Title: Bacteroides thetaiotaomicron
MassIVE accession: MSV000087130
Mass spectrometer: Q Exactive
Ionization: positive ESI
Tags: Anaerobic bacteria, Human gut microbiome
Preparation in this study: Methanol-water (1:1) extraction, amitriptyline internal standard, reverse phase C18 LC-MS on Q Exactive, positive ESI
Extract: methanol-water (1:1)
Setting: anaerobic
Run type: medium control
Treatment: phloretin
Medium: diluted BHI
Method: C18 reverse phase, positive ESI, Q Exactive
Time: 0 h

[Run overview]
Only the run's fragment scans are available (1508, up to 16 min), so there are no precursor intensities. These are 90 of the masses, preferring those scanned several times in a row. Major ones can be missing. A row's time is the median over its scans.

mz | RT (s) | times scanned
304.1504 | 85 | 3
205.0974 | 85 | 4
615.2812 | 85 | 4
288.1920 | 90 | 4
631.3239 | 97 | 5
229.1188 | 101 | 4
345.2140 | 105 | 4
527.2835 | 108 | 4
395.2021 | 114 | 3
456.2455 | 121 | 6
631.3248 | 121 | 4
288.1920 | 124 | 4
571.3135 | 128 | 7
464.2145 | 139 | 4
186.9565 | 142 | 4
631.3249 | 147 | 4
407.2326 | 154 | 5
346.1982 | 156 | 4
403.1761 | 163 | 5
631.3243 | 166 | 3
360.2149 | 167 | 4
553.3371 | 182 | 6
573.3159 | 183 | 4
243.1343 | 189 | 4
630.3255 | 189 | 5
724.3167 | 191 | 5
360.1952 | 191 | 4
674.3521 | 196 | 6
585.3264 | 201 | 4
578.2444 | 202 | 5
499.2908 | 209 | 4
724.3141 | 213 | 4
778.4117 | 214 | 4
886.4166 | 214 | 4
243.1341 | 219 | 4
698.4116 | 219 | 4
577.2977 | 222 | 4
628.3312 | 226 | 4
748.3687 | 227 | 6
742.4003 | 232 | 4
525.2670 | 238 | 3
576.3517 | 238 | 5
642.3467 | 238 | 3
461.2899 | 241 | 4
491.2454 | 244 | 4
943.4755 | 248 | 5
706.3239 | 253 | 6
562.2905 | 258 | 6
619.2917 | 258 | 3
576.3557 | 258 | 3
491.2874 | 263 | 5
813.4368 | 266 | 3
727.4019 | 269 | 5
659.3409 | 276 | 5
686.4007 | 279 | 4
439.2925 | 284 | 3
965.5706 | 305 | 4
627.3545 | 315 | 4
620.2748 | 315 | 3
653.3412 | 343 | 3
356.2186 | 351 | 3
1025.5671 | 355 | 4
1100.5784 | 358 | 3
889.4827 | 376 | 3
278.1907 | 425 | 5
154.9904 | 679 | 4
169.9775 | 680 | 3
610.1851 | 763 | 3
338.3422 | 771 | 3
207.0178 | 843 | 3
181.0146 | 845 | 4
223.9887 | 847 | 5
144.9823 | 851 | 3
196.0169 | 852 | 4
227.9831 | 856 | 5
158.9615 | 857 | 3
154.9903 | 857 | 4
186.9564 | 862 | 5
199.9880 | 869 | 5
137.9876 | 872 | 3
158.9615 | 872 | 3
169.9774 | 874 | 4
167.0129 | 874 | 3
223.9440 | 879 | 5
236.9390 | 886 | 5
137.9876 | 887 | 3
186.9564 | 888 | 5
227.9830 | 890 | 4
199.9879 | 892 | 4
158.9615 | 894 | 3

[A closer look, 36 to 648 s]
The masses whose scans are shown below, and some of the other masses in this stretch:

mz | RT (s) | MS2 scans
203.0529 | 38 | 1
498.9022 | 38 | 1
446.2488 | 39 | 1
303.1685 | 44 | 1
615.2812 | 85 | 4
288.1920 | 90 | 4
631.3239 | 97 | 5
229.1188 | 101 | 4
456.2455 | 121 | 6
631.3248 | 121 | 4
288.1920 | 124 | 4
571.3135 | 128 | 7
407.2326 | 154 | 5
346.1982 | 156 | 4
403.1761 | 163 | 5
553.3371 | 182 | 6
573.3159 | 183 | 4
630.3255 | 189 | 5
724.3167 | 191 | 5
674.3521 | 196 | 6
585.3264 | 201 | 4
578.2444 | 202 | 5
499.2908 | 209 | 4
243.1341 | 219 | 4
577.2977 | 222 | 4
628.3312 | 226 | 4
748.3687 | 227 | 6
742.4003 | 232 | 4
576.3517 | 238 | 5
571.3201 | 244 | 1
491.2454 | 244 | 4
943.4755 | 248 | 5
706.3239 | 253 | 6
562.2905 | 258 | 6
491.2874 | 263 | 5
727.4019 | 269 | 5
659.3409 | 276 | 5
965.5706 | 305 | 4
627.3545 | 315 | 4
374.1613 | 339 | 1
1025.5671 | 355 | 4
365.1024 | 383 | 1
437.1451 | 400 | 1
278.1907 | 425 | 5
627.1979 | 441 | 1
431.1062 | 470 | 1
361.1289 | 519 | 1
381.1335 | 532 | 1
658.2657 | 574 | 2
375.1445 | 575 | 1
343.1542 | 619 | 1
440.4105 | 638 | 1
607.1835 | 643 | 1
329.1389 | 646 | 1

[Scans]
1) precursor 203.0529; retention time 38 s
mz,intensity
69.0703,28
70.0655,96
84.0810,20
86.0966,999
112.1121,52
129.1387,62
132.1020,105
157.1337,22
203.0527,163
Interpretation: No confident match or formula.

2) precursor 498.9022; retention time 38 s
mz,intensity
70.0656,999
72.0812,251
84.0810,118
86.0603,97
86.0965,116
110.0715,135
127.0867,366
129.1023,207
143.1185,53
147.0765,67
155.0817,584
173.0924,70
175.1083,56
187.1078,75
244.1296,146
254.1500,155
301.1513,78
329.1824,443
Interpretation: Reads as salt cluster ion. A better scan would help confirm this.

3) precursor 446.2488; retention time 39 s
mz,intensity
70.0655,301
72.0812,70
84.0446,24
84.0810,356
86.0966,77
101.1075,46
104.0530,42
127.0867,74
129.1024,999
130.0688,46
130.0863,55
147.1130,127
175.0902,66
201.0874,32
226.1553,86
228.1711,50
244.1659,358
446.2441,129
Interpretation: Fragments with one fitting formula: 147.1130 C6H15N2O2+, 130.0863 C6H12NO2+, 129.1024 C6H13N2O+, 127.0867 C6H11N2O+, 86.0966 C5H12N+, 84.0810 C5H10N+, 72.0812 C4H10N+, 70.0655 C4H8N+. Commonly read as 84.0810 (lysine or pipecolate immonium), 70.0655 (proline immonium), though other structures fit.

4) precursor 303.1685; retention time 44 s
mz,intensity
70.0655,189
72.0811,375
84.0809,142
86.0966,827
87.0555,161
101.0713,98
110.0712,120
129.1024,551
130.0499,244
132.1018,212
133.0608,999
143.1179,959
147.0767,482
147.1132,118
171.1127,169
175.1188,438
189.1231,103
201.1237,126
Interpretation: Fragments with one fitting formula: 171.1127 C8H15N2O2+, 147.1132 C6H15N2O2+, 147.0767 C5H11N2O3+, 143.1179 C7H15N2O+, 132.1018 C6H14NO2+, 130.0499 C5H8NO3+, 129.1024 C6H13N2O+, 110.0712 C5H8N3+, 101.0713 C4H9N2O+, 87.0555 C3H7N2O+, 86.0966 C5H12N+, 84.0809 C5H10N+, 72.0811 C4H10N+, 70.0655 C4H8N+. Commonly read as 86.0966 (leucine or isoleucine immonium), 70.0655 (proline immonium), though other structures fit. Candidate ion formulas, none certain: C10H28N2O6P+, score 0.13.

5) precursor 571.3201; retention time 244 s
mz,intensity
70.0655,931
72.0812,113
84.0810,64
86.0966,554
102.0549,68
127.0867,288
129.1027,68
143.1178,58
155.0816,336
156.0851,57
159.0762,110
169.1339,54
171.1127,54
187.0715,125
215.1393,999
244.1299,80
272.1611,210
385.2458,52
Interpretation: Fragments with one fitting formula: 171.1127 C8H15N2O2+, 169.1339 C9H17N2O+, 159.0762 C6H11N2O3+, 155.0816 C7H11N2O2+, 143.1178 C7H15N2O+, 129.1027 C6H13N2O+, 127.0867 C6H11N2O+, 102.0549 C4H8NO2+, 86.0966 C5H12N+, 84.0810 C5H10N+, 72.0812 C4H10N+, 70.0655 C4H8N+. Commonly read as 86.0966 (leucine or isoleucine immonium), 70.0655 (proline immonium), though other structures fit.

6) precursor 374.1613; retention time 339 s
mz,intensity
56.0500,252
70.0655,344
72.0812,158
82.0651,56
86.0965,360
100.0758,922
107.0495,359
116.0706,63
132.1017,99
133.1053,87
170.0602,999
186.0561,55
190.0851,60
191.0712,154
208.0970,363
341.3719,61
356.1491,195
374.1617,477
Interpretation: Candidate ion formulas, none certain: C20H24NO6+, score 0.81. Top candidate: [M+H]+ of C20H23NO6. If C20H24NO6+: assigned product ions: 356.1491 C20H22NO5+, 208.0970 C11H14NO3+, 191.0712 C11H11O3+, 186.0561 C11H8NO2+, 170.0602 C11H8NO+, 132.1017 C6H14NO2+, 116.0706 C5H10NO2+, 107.0495 C7H7O+, 100.0758 C5H10NO+, 86.0965 C5H12N+, 82.0651 C5H8N+, 72.0812 C4H10N+, 70.0655 C4H8N+, 56.0500 C3H6N+.

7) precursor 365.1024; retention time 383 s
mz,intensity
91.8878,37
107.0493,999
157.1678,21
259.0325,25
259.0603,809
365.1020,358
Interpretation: Candidate ion formulas, none certain: C21H17O6+, score 0.86. If C21H17O6+: fragments: 259.0603 C14H11O5+, 107.0493 C7H7O+.

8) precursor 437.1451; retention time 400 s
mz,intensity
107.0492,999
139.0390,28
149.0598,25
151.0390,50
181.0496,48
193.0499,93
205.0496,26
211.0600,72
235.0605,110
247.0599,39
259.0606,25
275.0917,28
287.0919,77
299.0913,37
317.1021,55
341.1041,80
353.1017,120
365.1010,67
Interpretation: [M+H]+ of C21H24O10; probably Nothofagin, O=C(CCc1ccc(O)cc1)c1c(O)cc(O)c(C2OC(CO)C(O)C(O)C2O)c1O or a near isomer. Class: Linear 1,3-diarylpropanoids.
Ranked candidates for C21H24O10 [M+H]+: Nothofagin, O=C(CCc1ccc(O)cc1)c1c(O)cc(O)c(C2OC(CO)C(O)C(O)C2O)c1O (0.47) | Phloridzin, O=C(CCc1ccc(O)cc1)c1c(O)cc(O)cc1OC1OC(CO)C(O)C(O)C1O (0.03) | something else (0.50)
Peak assignments: 353.1017 = C20H17O6+ | 317.1021 = C17H17O6+ loss of C4H8O4 | 287.0919 = C16H15O5+ loss of C5H10O5 | 235.0605 = C12H11O5+ | 211.0600 = C10H11O5+ | 193.0499 = C10H9O4+ | 181.0496 = C9H9O4+ | 151.0390 = C8H7O3+ | 107.0492 = C7H7O+

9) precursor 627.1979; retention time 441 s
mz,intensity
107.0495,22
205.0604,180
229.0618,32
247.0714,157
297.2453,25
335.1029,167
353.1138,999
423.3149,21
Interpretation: Candidate ion formulas, none certain: C34H31N2O10+, score 0.21.

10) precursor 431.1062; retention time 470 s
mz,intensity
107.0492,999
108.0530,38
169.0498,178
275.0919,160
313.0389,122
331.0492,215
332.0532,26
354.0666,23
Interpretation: Fragments with one fitting formula: 169.0498 C8H9O4+, 107.0492 C7H7O+. Candidate ion formulas, none certain: C16H23N4O6S2+, score 0.20.

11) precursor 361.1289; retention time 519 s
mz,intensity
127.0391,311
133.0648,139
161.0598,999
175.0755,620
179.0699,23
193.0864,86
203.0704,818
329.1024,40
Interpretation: Ion C19H21O7+, likely [M+H]+ of C19H20O7; structure open.
Peak assignments: 203.0704 = C12H11O3+ loss of C7H10O4 | 193.0864 = C11H13O3+ loss of C8H8O4 | 175.0755 = C11H11O2+ loss of C8H10O5 | 161.0598 = C10H9O2+ | 133.0648 = C9H9O+ | 127.0391 = C6H7O3+

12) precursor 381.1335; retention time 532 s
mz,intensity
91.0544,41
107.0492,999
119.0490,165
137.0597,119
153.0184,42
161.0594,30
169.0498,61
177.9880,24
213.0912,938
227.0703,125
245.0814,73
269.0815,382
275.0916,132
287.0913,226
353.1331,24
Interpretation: The ion is best explained as C22H21O6+.
Peak assignments: 287.0913 = C16H15O5+ loss of C6H6O | 275.0916 = C15H15O5+ loss of C7H6O | 269.0815 = C16H13O4+ loss of C6H8O2 | 245.0814 = C14H13O4+ loss of C8H8O2 | 227.0703 = C14H11O3+ loss of C8H10O3 | 213.0912 = C14H13O2+ loss of C8H8O4 | 169.0498 = C8H9O4+ | 153.0184 = C7H5O4+ | 137.0597 = C8H9O2+ | 119.0490 = C8H7O+ | 107.0492 = C7H7O+ | 91.0544 = C7H7+

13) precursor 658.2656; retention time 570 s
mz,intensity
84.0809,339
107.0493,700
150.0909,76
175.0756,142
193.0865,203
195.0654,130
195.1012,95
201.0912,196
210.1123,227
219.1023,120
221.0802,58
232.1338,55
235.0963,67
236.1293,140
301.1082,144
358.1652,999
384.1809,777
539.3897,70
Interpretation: Fragments with one fitting formula: 107.0493 C7H7O+, 84.0809 C5H10N+. Commonly read as 84.0809 (lysine or pipecolate immonium), though other structures fit.

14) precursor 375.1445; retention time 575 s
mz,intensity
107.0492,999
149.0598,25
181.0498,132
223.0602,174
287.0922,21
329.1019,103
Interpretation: Ion C20H23O7+, likely [M+H]+ of C20H22O7; structure open.
Peak assignments: 329.1019 = C18H17O6+ loss of C2H6O | 223.0602 = C11H11O5+ loss of C9H12O2 | 181.0498 = C9H9O4+ loss of C11H14O3 | 107.0492 = C7H7O+

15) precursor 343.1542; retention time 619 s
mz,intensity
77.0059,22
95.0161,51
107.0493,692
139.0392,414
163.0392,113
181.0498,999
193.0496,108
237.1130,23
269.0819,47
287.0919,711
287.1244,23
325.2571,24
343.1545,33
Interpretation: [M+H]+ of C20H22O5; best candidate, uncertain: CC(C)=CCc1c(O)cc(O)c(C(=O)CCc2ccc(O)cc2)c1O. Class: Linear 1,3-diarylpropanoids.
Ranked candidates for C20H22O5 [M+H]+: CC(C)=CCc1c(O)cc(O)c(C(=O)CCc2ccc(O)cc2)c1O (0.68) | something else (0.32)
Peak assignments: 343.1545 = C20H23O5+ precursor | 287.0919 = C16H15O5+ loss of C4H8 | 269.0819 = C16H13O4+ loss of C4H10O | 193.0496 = C10H9O4+ loss of C10H14O | 181.0498 = C9H9O4+ loss of C11H14O | 163.0392 = C9H7O3+ loss of C11H16O2 | 139.0392 = C7H7O3+ | 107.0493 = C7H7O+

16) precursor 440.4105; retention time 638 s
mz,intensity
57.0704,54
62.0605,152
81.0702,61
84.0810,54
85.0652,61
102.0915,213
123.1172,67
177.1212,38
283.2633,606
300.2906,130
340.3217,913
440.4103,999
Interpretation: Ion C27H54NO3+, likely [M+H]+ of C27H53NO3; structure open. Class: Fatty Acyls.
Ranked candidates for C27H53NO3 [M+H]+: CCCCCCCCCCCCCCCC(=O)OCCN1C(C)(C)CC(O)CC1(C)C (in silico) (0.20) | something else (0.80)
Peak assignments: 440.4103 = C27H54NO3+ precursor | 340.3217 = C21H42NO2+ loss of C6H12O | 300.2906 = C18H38NO2+ loss of C9H16O | 283.2633 = C18H35O2+ loss of C9H19NO | 123.1172 = C9H15+ | 102.0915 = C5H12NO+ | 85.0652 = C5H9O+ | 84.0810 = C5H10N+ | 81.0702 = C6H9+ | 62.0605 = C2H8NO+ | 57.0704 = C4H9+

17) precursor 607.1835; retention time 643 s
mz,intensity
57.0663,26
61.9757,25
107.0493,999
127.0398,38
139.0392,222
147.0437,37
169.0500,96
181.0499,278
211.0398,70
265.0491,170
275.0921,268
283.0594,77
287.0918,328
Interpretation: Fragments with one fitting formula: 169.0500 C8H9O4+, 139.0392 C7H7O3+, 107.0493 C7H7O+.

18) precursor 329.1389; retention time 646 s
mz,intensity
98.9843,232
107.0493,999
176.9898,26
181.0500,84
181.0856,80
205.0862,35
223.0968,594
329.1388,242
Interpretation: The ion is C19H21O5+.
Peak assignments: 329.1388 = C19H21O5+ precursor | 223.0968 = C12H15O4+ loss of C7H6O | 181.0856 = C10H13O3+ loss of C9H8O2 | 181.0500 = C9H9O4+ loss of C10H12O | 107.0493 = C7H7O+

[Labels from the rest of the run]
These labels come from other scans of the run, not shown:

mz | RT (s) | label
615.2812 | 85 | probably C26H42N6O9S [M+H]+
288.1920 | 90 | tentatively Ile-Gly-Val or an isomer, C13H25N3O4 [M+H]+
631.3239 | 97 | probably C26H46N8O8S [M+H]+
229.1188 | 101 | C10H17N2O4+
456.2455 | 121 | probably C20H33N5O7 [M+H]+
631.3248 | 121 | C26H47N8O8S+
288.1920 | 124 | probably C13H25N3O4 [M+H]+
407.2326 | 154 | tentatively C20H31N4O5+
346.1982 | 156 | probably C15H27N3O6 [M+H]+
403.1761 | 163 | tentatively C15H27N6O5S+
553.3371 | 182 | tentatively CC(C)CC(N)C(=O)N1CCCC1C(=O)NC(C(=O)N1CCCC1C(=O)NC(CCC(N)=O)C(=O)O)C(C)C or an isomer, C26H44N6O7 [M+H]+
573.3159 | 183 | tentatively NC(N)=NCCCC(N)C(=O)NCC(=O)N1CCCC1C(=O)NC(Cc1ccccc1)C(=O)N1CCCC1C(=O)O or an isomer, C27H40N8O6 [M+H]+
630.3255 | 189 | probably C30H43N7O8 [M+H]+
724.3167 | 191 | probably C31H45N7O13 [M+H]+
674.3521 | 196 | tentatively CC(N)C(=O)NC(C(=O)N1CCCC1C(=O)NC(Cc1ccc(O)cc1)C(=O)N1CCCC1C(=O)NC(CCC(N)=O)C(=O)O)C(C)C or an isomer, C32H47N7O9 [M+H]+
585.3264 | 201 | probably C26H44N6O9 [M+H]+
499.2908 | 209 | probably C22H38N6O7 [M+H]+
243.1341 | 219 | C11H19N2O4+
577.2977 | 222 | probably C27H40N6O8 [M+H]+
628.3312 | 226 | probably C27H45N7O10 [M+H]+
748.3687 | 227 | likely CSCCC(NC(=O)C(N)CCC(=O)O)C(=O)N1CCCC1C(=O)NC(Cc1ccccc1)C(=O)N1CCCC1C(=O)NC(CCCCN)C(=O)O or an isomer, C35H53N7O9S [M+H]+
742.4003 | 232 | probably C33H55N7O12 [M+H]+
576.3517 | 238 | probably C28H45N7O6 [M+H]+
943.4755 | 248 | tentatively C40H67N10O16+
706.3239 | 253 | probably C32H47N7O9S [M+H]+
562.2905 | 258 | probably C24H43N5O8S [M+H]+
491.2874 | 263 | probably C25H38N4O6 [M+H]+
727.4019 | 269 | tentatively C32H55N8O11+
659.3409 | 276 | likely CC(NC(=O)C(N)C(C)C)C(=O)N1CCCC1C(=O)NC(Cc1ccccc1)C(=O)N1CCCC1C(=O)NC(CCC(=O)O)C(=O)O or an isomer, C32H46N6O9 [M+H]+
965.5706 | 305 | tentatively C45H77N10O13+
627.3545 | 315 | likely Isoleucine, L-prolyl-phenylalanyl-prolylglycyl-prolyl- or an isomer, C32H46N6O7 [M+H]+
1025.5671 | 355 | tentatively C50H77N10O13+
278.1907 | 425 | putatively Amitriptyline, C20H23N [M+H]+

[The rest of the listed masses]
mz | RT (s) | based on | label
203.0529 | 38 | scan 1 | unlabelled
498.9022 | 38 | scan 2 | probably a salt cluster ion
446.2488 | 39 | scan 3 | unlabelled
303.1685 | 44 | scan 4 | unlabelled
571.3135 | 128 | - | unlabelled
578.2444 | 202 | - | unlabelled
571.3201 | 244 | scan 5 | unlabelled
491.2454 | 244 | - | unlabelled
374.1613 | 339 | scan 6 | unlabelled
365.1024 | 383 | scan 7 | unlabelled
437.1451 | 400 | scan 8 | likely Nothofagin or an isomer, C21H24O10 [M+H]+
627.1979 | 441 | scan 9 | unlabelled
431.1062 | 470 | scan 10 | unlabelled
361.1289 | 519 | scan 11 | probably C19H20O7 [M+H]+
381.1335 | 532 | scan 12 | C22H21O6+
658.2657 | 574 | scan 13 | unlabelled
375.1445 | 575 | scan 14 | probably C20H22O7 [M+H]+
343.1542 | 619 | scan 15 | tentatively CC(C)=CCc1c(O)cc(O)c(C(=O)CCc2ccc(O)cc2)c1O, C20H22O5 [M+H]+
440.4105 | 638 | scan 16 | probably C27H53NO3 [M+H]+
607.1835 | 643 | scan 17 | unlabelled
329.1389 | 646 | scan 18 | C19H21O5+